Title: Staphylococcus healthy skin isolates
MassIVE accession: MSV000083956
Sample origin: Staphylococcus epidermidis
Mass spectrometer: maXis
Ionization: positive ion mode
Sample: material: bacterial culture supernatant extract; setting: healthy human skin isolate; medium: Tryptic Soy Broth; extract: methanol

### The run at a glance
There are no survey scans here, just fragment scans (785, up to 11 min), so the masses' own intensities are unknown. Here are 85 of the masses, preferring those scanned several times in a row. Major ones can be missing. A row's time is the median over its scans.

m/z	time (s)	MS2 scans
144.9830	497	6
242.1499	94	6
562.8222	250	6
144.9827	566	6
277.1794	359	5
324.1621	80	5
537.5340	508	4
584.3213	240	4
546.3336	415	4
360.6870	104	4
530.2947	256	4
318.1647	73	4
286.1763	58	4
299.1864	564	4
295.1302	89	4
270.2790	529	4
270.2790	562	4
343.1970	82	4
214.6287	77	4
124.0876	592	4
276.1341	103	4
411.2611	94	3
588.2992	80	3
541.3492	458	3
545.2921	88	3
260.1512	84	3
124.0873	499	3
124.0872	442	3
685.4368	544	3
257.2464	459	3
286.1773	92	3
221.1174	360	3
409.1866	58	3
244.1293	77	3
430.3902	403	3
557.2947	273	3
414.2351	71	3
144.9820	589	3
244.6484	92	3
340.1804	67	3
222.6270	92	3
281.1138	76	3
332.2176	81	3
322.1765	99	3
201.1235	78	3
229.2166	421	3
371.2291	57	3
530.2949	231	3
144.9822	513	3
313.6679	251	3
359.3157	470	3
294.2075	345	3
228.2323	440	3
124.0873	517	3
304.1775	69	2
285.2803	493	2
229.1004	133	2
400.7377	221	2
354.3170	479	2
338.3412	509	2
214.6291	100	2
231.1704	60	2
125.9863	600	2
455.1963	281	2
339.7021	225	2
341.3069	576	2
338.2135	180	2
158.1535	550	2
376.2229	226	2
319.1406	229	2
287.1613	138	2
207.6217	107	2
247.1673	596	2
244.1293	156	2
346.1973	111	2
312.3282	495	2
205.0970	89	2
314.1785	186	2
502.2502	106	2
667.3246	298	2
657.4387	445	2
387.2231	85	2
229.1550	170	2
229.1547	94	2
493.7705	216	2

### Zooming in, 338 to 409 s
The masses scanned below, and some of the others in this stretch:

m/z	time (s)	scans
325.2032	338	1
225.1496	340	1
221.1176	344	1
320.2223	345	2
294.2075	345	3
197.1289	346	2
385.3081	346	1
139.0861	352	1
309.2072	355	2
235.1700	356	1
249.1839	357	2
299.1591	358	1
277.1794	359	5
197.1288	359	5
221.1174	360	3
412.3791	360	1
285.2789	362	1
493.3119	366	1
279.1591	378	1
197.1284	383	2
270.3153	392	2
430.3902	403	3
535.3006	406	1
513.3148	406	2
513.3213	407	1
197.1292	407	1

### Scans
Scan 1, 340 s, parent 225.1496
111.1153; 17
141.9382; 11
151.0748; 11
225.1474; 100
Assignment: Ion formula probably C13H21O3+. A better scan would help confirm this. Estimated probability 0.79.
Peaks: 111.1153 C8H15+ | 151.0748 C9H11O2+ loss of C4H10O | 225.1474 precursor
Possible structures for C13H20O3 [M+H]+ (probability): 2-(cyclohex-3-en-1-ylmethoxy)ethyl 2-methylprop-2-enoate, C=C(C)C(=O)OCCOCC1CC=CCC1 (0.10) | none of these (0.90)

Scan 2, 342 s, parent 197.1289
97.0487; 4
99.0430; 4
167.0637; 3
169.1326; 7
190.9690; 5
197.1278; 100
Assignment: Ion formula probably C10H17N2O2+. A better scan would help confirm this.

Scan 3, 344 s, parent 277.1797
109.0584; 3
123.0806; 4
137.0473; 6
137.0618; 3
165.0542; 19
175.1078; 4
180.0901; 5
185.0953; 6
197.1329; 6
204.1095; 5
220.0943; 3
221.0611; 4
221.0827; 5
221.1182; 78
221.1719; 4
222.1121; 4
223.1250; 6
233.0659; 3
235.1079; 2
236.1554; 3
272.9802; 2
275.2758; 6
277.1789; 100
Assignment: Ion formula probably C17H25O3+. Estimated probability 0.61.
Peaks: 123.0806 C8H11O+ | 165.0542 C9H9O3+ | 197.1329 C15H17+ | 221.1182 C13H17O3+ loss of C4H8 | 277.1789 precursor

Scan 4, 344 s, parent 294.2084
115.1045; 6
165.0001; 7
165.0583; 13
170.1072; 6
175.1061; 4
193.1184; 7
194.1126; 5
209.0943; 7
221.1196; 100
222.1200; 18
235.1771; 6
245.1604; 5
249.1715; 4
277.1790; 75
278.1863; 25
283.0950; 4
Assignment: Ion formula C17H28NO3+; adduct and structure open. A better scan would help confirm this. Much of the strong signal is not assigned to this ion.

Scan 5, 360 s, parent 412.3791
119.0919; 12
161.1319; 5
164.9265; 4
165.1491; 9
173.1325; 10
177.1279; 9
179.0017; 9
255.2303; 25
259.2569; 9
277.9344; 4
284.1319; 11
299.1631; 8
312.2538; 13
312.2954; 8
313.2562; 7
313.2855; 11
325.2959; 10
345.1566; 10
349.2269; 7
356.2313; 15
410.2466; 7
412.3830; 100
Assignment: Ion formula C25H50NO3+; adduct and structure open. A better scan would help confirm this.

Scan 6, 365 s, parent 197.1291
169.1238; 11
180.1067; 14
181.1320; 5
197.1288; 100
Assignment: Ion formula probably C10H17N2O2+. A better scan would help confirm this.

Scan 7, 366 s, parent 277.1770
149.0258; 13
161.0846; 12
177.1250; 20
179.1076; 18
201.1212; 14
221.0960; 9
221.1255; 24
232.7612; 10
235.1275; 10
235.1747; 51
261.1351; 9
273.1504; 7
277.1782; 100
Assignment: Ion formula probably C17H25O3+. A better scan would help confirm this.

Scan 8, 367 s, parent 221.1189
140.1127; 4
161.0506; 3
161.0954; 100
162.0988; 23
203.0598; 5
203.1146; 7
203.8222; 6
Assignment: Ion formula C13H17O3+; adduct and structure open. A better scan would help confirm this. Estimated probability 0.95.
Peaks: 161.0954 C11H13O+ loss of C2H4O2

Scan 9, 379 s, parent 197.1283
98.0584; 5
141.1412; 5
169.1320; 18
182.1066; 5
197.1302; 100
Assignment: C10H17N2O2+; most likely C10H16N2O2 as [M+H]+. No structure assigned. Estimated probability 0.78.
Peaks: 98.0584 C5H8NO+ loss of C5H9NO | 169.1320 C9H17N2O+ loss of CO | 197.1302 precursor

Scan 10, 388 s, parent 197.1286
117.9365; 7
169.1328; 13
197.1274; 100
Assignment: C10H17N2O2+; most likely C10H16N2O2 as [M+H]+. No structure assigned. A better scan would help confirm this. Estimated probability 0.74.
Peaks: 169.1328 C9H17N2O+ loss of CO | 197.1274 precursor

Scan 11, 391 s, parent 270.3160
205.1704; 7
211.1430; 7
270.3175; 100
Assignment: Ion formula probably C18H40N+. A better scan would help confirm this.

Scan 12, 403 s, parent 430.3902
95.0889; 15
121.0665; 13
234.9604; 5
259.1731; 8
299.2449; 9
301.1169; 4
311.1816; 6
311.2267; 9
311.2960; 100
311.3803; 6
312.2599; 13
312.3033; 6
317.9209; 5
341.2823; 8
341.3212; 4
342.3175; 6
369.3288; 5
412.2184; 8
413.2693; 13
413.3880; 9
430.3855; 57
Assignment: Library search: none. Formula candidates: C25H52NO4+, score 0.37.

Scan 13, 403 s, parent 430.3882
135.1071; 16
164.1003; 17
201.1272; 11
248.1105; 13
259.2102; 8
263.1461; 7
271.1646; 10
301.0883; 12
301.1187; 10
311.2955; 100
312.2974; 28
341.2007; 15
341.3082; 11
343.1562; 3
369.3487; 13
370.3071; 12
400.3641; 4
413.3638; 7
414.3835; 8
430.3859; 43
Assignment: Ion formula probably C25H52NO4+. A better scan would help confirm this.

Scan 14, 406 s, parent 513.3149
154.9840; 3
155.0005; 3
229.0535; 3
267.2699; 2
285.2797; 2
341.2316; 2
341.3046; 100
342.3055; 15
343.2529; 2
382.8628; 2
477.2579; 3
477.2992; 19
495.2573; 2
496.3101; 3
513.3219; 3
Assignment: Likely the lipid LPG 18:0 (C24H49O9P, [M+H]+). Estimated probability 0.73.
Peaks: 341.3046 C21H41O3+ | 477.2992 C24H46O7P+ loss of 2 H2O | 513.3219 precursor

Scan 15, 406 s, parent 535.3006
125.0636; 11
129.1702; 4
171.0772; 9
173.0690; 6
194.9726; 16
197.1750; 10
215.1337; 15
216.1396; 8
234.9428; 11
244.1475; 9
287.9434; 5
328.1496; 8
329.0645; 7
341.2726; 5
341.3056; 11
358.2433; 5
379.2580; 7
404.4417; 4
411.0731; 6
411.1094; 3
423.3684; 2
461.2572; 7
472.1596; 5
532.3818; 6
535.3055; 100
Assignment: Appears at about the same time as scan 14, and together they fit one molecule, C24H49O9P, as [M+H]+ there and [M+Na]+ here. So this ion is probably C24H49NaO9P+.

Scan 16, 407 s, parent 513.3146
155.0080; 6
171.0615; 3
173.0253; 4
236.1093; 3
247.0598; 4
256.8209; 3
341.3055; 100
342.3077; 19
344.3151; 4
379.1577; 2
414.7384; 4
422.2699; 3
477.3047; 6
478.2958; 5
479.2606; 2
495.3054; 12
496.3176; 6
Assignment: Likely the lipid LPG 18:0 (C24H49O9P, [M+H]+). Estimated probability 0.74.
Peaks: 341.3055 C21H41O3+ | 495.3054 C24H48O8P+ loss of H2O

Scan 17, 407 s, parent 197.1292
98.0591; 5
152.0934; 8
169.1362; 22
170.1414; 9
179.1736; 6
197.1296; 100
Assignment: Ion formula C10H17N2O2+; adduct and structure open. A better scan would help confirm this.

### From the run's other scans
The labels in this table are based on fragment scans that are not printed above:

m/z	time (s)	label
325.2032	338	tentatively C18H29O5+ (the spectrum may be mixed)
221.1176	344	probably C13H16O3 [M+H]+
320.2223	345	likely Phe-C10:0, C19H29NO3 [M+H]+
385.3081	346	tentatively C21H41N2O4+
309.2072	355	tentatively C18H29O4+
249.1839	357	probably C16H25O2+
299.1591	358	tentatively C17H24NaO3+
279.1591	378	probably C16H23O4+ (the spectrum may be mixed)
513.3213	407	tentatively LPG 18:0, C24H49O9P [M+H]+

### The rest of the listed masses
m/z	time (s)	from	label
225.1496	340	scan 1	tentatively C13H21O3+
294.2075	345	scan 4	probably C17H28NO3+ (the spectrum may be mixed)
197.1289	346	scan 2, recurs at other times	tentatively C10H17N2O2+ (perhaps background, or a peak's tail)
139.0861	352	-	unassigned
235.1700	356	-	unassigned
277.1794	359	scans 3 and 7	tentatively C17H25O3+
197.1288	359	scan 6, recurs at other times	tentatively C10H17N2O2+ (perhaps background, or a peak's tail)
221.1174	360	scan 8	probably C13H17O3+
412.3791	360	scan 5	probably C25H50NO3+
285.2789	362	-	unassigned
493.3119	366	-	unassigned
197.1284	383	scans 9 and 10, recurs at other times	probably C10H16N2O2 [M+H]+ (perhaps background, or a peak's tail)
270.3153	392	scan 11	tentatively C18H40N+
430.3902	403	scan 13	tentatively C25H52NO4+
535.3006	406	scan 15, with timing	probably [M+Na]+ of the molecule that gives 513.3148 (likely LPG 18:0)
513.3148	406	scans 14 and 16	likely LPG 18:0, C24H49O9P [M+H]+
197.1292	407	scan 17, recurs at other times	probably C10H17N2O2+ (perhaps background, or a peak's tail)

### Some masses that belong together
- At 406 s, 2 masses probably come from one molecule, likely LPG 18:0 (C24H49O9P): 513.3148 [M+H]+ and 535.3006 [M+Na]+.